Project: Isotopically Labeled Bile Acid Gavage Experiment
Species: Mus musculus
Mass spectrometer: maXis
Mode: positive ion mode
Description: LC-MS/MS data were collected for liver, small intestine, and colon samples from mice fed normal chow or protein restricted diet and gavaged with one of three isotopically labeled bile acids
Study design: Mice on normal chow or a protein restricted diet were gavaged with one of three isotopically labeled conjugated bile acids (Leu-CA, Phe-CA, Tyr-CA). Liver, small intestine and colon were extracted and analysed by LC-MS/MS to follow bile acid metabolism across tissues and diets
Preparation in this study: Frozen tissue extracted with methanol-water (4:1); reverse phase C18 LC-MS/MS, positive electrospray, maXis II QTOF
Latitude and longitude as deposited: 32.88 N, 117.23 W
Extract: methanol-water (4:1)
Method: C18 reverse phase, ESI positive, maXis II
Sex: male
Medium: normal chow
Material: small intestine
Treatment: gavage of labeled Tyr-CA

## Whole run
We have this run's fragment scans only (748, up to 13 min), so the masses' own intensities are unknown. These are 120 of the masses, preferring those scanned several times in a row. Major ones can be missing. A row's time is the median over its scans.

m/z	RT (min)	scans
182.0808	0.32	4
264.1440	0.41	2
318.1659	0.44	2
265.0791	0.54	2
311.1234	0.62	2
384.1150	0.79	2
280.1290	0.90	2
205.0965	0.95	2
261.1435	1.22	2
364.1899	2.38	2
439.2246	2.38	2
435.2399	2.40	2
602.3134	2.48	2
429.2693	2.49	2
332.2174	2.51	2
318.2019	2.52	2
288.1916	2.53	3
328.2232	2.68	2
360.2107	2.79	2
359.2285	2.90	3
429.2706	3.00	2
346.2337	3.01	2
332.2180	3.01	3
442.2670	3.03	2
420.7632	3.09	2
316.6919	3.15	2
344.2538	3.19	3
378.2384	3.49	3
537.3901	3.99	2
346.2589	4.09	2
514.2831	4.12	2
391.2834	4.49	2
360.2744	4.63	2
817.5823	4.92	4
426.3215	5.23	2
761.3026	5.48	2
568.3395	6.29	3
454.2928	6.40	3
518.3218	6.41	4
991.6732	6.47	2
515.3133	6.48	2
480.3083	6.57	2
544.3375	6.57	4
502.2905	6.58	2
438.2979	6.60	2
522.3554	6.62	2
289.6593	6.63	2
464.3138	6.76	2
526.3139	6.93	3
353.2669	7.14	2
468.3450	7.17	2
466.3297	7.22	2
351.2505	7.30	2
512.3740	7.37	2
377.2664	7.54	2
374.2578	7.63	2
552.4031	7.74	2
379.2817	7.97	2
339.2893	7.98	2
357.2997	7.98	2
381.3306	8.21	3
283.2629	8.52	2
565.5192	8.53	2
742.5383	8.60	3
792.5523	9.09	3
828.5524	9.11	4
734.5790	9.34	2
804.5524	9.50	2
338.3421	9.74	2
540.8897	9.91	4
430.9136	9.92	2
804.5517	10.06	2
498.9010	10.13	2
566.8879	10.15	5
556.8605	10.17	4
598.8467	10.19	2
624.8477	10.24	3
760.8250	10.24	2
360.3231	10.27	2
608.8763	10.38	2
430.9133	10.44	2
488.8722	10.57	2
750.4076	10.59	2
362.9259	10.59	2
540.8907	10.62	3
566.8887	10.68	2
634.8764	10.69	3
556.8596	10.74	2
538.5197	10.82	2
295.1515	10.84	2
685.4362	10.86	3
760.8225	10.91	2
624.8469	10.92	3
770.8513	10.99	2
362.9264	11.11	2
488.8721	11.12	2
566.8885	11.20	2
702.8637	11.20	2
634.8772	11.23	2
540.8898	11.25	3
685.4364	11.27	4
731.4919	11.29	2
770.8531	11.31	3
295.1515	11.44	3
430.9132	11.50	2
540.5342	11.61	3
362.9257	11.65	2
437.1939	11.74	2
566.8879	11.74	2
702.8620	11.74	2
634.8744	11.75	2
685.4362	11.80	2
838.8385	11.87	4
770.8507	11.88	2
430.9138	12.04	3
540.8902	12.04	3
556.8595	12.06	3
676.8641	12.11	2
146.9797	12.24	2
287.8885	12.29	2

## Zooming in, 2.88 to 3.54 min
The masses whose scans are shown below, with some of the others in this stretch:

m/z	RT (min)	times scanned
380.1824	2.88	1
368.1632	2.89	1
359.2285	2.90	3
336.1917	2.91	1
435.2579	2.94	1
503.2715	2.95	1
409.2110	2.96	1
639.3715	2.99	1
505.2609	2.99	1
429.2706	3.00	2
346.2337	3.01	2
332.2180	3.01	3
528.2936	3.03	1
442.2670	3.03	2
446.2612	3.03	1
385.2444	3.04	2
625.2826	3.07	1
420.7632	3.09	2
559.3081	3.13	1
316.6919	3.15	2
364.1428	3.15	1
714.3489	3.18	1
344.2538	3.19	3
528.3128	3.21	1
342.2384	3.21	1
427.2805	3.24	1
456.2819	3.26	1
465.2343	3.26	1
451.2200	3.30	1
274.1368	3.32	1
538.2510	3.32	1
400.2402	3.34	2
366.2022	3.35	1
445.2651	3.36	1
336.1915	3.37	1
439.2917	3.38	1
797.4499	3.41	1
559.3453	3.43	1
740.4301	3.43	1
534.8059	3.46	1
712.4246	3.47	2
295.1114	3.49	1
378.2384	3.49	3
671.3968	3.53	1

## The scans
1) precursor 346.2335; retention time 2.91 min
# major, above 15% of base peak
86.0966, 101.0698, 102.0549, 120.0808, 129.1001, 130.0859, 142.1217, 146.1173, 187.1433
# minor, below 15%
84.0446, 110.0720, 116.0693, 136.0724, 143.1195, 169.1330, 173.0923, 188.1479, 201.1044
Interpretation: Ion C16H32N3O5+, likely [M+H]+ of C16H31N3O5; structure open. Estimated probability 0.90. Likely class: Polypeptides.
Possible structures for C16H31N3O5 [M+H]+ (probability): 10% Thr-Ile-Leu, CCC(C)C(NC(=O)C(N)C(C)O)C(=O)NC(CC(C)C)C(=O)O; 8% Thr-Ile-Ile, CCC(C)C(NC(=O)C(NC(=O)C(N)C(C)O)C(C)CC)C(=O)O; 5% Thr-Leu-Ile, CCC(C)C(NC(=O)C(CC(C)C)NC(=O)C(N)C(C)O)C(=O)O; 4% Thr-Leu-Leu, CC(C)CC(NC(=O)C(CC(C)C)NC(=O)C(N)C(C)O)C(=O)O; 73% not listed

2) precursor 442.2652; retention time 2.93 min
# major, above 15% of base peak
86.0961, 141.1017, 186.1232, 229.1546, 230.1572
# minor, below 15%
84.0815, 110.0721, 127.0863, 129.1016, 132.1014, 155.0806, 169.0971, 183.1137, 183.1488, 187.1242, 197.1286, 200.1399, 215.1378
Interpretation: Ion C20H36N5O6+, likely [M+H]+ of C20H35N5O6; structure open. Estimated probability 0.95.
Possible structures for C20H35N5O6 [M+H]+ (probability): 12% CCC(C)C(NC(=O)C1CCCN1C(=O)C(NC(=O)C(N)CC(N)=O)C(C)C)C(=O)O (in silico); 6% CC(C)CC(NC(=O)C1CCCN1C(=O)C(NC(=O)C(N)CC(N)=O)C(C)C)C(=O)O (in silico); 82% not listed

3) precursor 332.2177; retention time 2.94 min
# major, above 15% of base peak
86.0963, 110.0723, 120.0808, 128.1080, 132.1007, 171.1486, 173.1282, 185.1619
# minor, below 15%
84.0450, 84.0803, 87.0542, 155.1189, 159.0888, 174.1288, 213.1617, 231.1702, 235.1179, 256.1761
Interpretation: Ion C15H30N3O5+, likely [M+H]+ of C15H29N3O5; structure open. Estimated probability 0.99.
Possible structures for C15H29N3O5 [M+H]+ (probability): 8% Thr-Val-Leu, CC(C)CC(NC(=O)C(NC(=O)C(N)C(C)O)C(C)C)C(=O)O; 7% Ser-Ile-Ile, CCC(C)C(NC(=O)C(NC(=O)C(N)CO)C(C)CC)C(=O)O; 3% Ser-Ile-Leu, CCC(C)C(NC(=O)C(N)CO)C(=O)NC(CC(C)C)C(=O)O; 3% Thr-Val-Ile, CCC(C)C(NC(=O)C(NC(=O)C(N)C(C)O)C(C)C)C(=O)O; 79% not listed

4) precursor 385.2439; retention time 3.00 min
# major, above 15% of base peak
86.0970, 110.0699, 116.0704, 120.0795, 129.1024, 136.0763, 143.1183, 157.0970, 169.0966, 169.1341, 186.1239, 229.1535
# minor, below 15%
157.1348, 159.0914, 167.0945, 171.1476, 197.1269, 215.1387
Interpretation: Ion C18H33N4O5+, likely [M+H]+ of C18H32N4O5; structure open. A better scan would help confirm this. Estimated probability 0.92.

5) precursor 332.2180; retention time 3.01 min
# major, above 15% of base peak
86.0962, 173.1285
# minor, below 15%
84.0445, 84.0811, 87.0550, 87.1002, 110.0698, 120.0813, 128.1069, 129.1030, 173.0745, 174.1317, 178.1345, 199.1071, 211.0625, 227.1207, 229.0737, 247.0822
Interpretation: Ion C15H30N3O5+, likely [M+H]+ of C15H29N3O5; structure open. Estimated probability 0.94. Likely class: Carboxylic acids and derivatives.
Possible structures for C15H29N3O5 [M+H]+ (probability): 16% Ser-Ile-Ile, CCC(C)C(NC(=O)C(NC(=O)C(N)CO)C(C)CC)C(=O)O; 10% Ser-Ile-Leu, CCC(C)C(NC(=O)C(N)CO)C(=O)NC(CC(C)C)C(=O)O; 4% Ser-Leu-Leu, CC(C)CC(NC(=O)C(CC(C)C)NC(=O)C(N)CO)C(=O)O; 4% Ser-Leu-Ile, CCC(C)C(NC(=O)C(CC(C)C)NC(=O)C(N)CO)C(=O)O; 66% not listed

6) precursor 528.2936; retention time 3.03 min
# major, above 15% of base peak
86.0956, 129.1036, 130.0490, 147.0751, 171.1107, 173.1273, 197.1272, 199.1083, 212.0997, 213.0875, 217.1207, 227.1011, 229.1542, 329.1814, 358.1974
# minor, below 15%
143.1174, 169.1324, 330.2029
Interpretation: Fragments with one fitting formula: 143.1174 C7H15N2O+, 130.0490 C5H8NO3+, 86.0956 C5H12N+.

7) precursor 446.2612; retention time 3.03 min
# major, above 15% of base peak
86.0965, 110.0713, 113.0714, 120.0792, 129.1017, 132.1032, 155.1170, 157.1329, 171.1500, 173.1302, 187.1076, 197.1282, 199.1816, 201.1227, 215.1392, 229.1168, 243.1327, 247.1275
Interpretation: Fragments with one fitting formula: 157.1329 C8H17N2O+, 129.1017 C6H13N2O+, 86.0965 C5H12N+.

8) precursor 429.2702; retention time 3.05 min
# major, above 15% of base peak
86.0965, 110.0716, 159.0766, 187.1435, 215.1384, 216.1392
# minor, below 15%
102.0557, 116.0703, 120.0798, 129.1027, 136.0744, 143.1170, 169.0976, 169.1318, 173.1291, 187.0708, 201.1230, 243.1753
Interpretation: Tentative composition C20H37N4O6+. Estimated probability 0.67.

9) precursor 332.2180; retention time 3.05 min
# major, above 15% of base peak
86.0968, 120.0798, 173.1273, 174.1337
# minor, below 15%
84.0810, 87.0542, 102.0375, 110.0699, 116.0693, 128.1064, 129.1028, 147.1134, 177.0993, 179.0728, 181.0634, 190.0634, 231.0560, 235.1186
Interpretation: Ion C15H30N3O5+, likely [M+H]+ of C15H29N3O5; structure open. Estimated probability 0.90.
Possible structures for C15H29N3O5 [M+H]+ (probability): 8% Ser-Leu-Leu, CC(C)CC(NC(=O)C(CC(C)C)NC(=O)C(N)CO)C(=O)O; 5% Ser-Leu-Ile, CCC(C)C(NC(=O)C(CC(C)C)NC(=O)C(N)CO)C(=O)O; 5% Ser-Ile-Ile, CCC(C)C(NC(=O)C(NC(=O)C(N)CO)C(C)CC)C(=O)O; 4% Ser-Ile-Leu, CCC(C)C(NC(=O)C(N)CO)C(=O)NC(CC(C)C)C(=O)O; 78% not listed

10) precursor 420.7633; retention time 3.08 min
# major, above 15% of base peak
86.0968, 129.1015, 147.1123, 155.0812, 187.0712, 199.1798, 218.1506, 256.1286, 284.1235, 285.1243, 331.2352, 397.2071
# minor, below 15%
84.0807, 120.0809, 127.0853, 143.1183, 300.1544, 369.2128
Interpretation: Fragments with one fitting formula: 155.0812 C7H11N2O2+, 147.1123 C6H15N2O2+, 120.0809 C8H10N+, 86.0968 C5H12N+, 84.0807 C5H10N+.

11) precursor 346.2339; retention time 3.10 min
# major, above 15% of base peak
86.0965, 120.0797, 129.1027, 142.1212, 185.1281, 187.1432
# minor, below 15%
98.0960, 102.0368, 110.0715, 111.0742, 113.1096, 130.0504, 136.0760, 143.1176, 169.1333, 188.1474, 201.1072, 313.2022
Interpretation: Tentative composition C16H32N3O5+. Estimated probability 0.54.
Possible structures for C16H31N3O5 [M+H]+ (probability): 20% Thr-Ile-Ile, CCC(C)C(NC(=O)C(NC(=O)C(N)C(C)O)C(C)CC)C(=O)O; 10% Thr-Leu-Ile, CCC(C)C(NC(=O)C(CC(C)C)NC(=O)C(N)C(C)O)C(=O)O; 6% Thr-Ile-Leu, CCC(C)C(NC(=O)C(N)C(C)O)C(=O)NC(CC(C)C)C(=O)O; 5% Thr-Leu-Leu, CC(C)CC(NC(=O)C(CC(C)C)NC(=O)C(N)C(C)O)C(=O)O; 59% not listed

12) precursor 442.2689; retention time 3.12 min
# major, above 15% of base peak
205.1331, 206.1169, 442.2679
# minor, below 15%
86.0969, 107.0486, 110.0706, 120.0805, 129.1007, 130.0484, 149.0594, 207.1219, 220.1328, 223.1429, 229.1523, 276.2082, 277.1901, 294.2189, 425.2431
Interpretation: Ion C25H36N3O4+, likely [M+H]+ of C25H35N3O4; structure open. Estimated probability 0.82. Likely class: Phenols.
Possible structures for C25H35N3O4 [M+H]+ (probability): 13% NCCCCN(CCCNC(=O)CCc1ccc(O)cc1)C(=O)CCc1ccc(O)cc1 (in silico); 5% O=C(CCc1ccc(O)cc1)NCCCCNCCCNC(=O)CCc1ccc(O)cc1 (in silico); 82% not listed

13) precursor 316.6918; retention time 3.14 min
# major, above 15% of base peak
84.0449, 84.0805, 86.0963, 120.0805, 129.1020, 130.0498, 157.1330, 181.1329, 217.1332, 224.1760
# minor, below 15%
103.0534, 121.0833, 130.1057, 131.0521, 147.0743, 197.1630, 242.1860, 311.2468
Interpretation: Fragments with one fitting formula: 103.0534 C8H7+, 86.0963 C5H12N+, 84.0805 C5H10N+, 84.0449 C4H6NO+.

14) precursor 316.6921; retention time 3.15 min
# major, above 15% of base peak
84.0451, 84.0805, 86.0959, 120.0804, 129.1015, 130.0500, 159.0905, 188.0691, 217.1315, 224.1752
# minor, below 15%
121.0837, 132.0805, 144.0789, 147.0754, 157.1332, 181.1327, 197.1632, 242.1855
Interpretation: Fragments with one fitting formula: 86.0959 C5H12N+, 84.0805 C5H10N+.

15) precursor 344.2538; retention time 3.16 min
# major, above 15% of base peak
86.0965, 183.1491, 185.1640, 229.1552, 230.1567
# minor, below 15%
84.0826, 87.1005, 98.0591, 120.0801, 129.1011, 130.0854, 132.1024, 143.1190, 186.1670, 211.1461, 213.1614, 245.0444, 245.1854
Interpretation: [M+H]+ of C17H33N3O4; a weak lead is Leu-Val-Ile, CCC(C)C(NC(=O)C(NC(=O)C(N)CC(C)C)C(C)C)C(=O)O or something close to it. Estimated probability 0.51.

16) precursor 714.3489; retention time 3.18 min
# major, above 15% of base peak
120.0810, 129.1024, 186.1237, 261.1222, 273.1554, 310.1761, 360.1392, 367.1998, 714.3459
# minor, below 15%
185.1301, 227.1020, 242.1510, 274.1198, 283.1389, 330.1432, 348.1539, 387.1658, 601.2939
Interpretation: Fragments with one fitting formula: 129.1024 C6H13N2O+, 120.0810 C8H10N+.

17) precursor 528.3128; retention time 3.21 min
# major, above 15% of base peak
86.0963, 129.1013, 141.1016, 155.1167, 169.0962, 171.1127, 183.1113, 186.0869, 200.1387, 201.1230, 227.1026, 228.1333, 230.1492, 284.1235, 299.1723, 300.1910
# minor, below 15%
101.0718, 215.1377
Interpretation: Fragments with one fitting formula: 171.1127 C8H15N2O2+, 141.1016 C7H13N2O+, 86.0963 C5H12N+.

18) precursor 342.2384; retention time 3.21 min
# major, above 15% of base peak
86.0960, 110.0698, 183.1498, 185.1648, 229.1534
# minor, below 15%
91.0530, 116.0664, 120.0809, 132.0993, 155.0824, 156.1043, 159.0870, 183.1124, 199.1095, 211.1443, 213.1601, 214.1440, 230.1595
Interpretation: Ion C17H32N3O4+, likely [M+H]+ of C17H31N3O4; structure open. Estimated probability 0.80. Likely class: Carboxylic acids and derivatives.
Possible structures for C17H31N3O4 [M+H]+ (probability): 15% Leu-Leu-Pro, CC(C)CC(N)C(=O)NC(CC(C)C)C(=O)N1CCCC1C(=O)O; 10% Ile-Leu-Pro, CCC(C)C(N)C(=O)NC(CC(C)C)C(=O)N1CCCC1C(=O)O; 8% Ile-Ile-Pro, CCC(C)C(N)C(=O)NC(C(=O)N1CCCC1C(=O)O)C(C)CC; 8% diprotin A, CCC(C)C(N)C(=O)N1CCCC1C(=O)NC(C(=O)O)C(C)CC; 59% not listed

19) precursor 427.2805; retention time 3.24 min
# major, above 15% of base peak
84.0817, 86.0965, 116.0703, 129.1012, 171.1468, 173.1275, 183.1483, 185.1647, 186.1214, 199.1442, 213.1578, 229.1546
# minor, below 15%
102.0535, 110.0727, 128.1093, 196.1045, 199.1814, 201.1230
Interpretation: Fragments with one fitting formula: 116.0703 C5H10NO2+, 86.0965 C5H12N+.

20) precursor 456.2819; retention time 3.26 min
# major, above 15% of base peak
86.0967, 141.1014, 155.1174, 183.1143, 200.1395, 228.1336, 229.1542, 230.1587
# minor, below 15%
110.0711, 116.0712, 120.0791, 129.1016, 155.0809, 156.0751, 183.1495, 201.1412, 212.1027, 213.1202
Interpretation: Ion C21H38N5O6+, likely [M+H]+ of C21H37N5O6; structure open. Estimated probability 0.95.
Possible structures for C21H37N5O6 [M+H]+ (probability): 5% CC(C)CC(NC(=O)C(N)CC(N)=O)C(=O)NC(CC(C)C)C(=O)N1CCCC1C(=O)O (in silico); 4% CCC(C)C(NC(=O)C(N)CC(N)=O)C(=O)NC(CC(C)C)C(=O)N1CCCC1C(=O)O (in silico); 3% CCC(C)C(NC(=O)C(CC(C)C)NC(=O)C(N)CC(N)=O)C(=O)N1CCCC1C(=O)O (in silico); 88% not listed

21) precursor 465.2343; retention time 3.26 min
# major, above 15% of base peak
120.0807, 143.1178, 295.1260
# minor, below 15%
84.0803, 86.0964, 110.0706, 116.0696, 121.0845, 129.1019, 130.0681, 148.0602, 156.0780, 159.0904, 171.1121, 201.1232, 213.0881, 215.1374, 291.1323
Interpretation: Ion C22H33N4O7+, likely [M+H]+ of C22H32N4O7; structure open. Estimated probability 0.93. Likely class: Polypeptides.
Possible structures for C22H32N4O7 [M+H]+ (probability): 16% CC(C)CC(NC(=O)CN)C(=O)NC(Cc1ccccc1)C(=O)NC(CCC(=O)O)C(=O)O (in silico); 4% CCC(C)C(NC(=O)CN)C(=O)NC(Cc1ccccc1)C(=O)NC(CCC(=O)O)C(=O)O (in silico); 80% not listed

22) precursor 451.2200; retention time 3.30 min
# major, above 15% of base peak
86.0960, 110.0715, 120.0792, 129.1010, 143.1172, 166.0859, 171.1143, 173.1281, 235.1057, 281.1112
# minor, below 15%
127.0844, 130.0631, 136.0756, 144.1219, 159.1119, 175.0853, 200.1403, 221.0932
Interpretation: Ion C21H31N4O7+, likely [M+H]+ of C21H30N4O7; structure open. Estimated probability 0.74.

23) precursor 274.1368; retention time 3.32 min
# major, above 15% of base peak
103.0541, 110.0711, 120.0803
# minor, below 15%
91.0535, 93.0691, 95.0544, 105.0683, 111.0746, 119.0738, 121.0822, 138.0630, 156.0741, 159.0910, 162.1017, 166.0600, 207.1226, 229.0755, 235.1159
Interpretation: Fragments with one fitting formula: 162.1017 C9H12N3+, 120.0803 C8H10N+, 110.0711 C5H8N3+, 103.0541 C8H7+. Ranked ion formulas (unconfirmed): C15H20N3S+, score 0.63.

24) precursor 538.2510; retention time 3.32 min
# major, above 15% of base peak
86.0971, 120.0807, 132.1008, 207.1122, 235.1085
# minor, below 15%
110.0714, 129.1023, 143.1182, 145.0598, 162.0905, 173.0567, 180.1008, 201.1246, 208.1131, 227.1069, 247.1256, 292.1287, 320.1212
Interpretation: Fragments with one fitting formula: 145.0598 C5H9N2O3+, 143.1182 C7H15N2O+, 129.1023 C6H13N2O+, 120.0807 C8H10N+.

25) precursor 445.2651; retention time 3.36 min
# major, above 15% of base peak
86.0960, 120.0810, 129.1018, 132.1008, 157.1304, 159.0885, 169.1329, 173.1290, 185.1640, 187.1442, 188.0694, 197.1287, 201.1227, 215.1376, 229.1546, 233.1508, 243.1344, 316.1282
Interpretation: Fragments with one fitting formula: 169.1329 C9H17N2O+, 129.1018 C6H13N2O+, 120.0810 C8H10N+, 86.0960 C5H12N+.

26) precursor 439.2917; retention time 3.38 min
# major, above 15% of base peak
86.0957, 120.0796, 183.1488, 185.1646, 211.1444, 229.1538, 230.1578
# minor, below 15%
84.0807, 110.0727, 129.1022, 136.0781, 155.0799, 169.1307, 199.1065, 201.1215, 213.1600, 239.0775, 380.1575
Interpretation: Tentative composition C22H39N4O5+. Estimated probability 0.56.

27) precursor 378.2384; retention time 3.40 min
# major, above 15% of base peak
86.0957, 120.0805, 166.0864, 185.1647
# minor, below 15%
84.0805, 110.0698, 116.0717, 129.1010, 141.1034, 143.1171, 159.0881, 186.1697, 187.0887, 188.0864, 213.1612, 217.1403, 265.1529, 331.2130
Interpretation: Ion C20H32N3O4+, likely [M+H]+ of C20H31N3O4; structure open. Estimated probability 0.80.
Possible structures for C20H31N3O4 [M+H]+ (probability): 23% Leu-Val-Phe, CC(C)CC(N)C(=O)NC(C(=O)NC(Cc1ccccc1)C(=O)O)C(C)C; 8% Val-Leu-Phe, CC(C)CC(NC(=O)C(N)C(C)C)C(=O)NC(Cc1ccccc1)C(=O)O; 7% Ile-Val-Phe, CCC(C)C(N)C(=O)NC(C(=O)NC(Cc1ccccc1)C(=O)O)C(C)C; 7% Val-Ile-Phe, CCC(C)C(NC(=O)C(N)C(C)C)C(=O)NC(Cc1ccccc1)C(=O)O; 55% not listed

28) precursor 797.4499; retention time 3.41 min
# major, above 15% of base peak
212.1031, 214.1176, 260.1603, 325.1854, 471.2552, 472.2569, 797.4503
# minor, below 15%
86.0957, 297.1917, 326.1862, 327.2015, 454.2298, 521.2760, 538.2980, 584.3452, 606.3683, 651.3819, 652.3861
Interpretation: Tentative composition C35H61N10O11+. Estimated probability 0.75.

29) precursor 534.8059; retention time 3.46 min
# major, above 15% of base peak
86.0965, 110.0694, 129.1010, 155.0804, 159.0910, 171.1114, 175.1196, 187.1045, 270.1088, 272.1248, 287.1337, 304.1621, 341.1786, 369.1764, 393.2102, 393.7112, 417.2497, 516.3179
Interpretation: Fragments with one fitting formula: 159.0910 C10H11N2+, 86.0965 C5H12N+.

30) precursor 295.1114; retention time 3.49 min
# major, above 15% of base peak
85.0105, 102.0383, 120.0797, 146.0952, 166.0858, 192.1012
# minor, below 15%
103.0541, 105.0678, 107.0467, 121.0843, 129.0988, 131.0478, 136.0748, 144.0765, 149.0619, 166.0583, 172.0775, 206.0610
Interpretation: Fragments with one fitting formula: 144.0765 C5H10N3O2+, 103.0541 C8H7+.

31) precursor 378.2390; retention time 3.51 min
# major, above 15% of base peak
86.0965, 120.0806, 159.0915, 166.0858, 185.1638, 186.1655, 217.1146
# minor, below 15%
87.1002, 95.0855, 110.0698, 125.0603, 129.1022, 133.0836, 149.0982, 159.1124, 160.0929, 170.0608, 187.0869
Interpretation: [M+H]+ of C20H31N3O4; a weak lead is Leu-Val-Phe, CC(C)CC(N)C(=O)NC(C(=O)NC(Cc1ccccc1)C(=O)O)C(C)C or something close to it. Estimated probability 0.50.
Possible structures for C20H31N3O4 [M+H]+ (probability): 23% Leu-Val-Phe, CC(C)CC(N)C(=O)NC(C(=O)NC(Cc1ccccc1)C(=O)O)C(C)C; 8% Ile-Val-Phe, CCC(C)C(N)C(=O)NC(C(=O)NC(Cc1ccccc1)C(=O)O)C(C)C; 7% Val-Leu-Phe, CC(C)CC(NC(=O)C(N)C(C)C)C(=O)NC(Cc1ccccc1)C(=O)O; 5% Val-Ile-Phe, CCC(C)C(NC(=O)C(N)C(C)C)C(=O)NC(Cc1ccccc1)C(=O)O; 4% Leu-Phe-Val, CC(C)CC(N)C(=O)NC(Cc1ccccc1)C(=O)NC(C(=O)O)C(C)C; 53% not listed

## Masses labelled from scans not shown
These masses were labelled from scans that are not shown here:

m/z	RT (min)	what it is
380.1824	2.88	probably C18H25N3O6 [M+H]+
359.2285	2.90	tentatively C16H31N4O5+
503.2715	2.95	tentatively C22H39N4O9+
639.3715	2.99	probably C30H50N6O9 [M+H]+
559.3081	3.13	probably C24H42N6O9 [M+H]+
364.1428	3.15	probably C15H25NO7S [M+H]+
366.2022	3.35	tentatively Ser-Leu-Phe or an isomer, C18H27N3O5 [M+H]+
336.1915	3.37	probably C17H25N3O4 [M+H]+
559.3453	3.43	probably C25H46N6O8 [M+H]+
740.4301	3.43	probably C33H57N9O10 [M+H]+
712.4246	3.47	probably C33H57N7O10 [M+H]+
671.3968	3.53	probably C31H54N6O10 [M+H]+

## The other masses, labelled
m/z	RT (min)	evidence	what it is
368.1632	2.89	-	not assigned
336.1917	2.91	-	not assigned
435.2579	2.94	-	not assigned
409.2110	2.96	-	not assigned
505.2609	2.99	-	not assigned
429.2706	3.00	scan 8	tentatively C20H37N4O6+
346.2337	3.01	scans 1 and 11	probably C16H31N3O5 [M+H]+
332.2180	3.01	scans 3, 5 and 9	probably C15H29N3O5 [M+H]+
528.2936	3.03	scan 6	not assigned
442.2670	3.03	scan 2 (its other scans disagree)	probably C20H35N5O6 [M+H]+
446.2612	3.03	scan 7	not assigned
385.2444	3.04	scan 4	probably C18H32N4O5 [M+H]+
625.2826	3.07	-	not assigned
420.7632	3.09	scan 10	not assigned
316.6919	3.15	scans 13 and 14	not assigned
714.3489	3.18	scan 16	not assigned
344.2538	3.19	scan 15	tentatively Leu-Val-Ile or an isomer, C17H33N3O4 [M+H]+
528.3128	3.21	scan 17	not assigned
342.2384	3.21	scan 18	probably C17H31N3O4 [M+H]+
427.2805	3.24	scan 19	not assigned
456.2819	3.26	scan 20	probably C21H37N5O6 [M+H]+
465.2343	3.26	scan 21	probably C22H32N4O7 [M+H]+
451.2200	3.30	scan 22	probably C21H30N4O7 [M+H]+
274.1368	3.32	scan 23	not assigned
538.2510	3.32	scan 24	not assigned
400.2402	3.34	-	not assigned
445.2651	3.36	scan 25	not assigned
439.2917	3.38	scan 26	tentatively C22H39N4O5+
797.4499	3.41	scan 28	tentatively C35H61N10O11+
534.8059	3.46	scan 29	not assigned
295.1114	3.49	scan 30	not assigned
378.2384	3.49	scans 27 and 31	tentatively Leu-Val-Phe or an isomer, C20H31N3O4 [M+H]+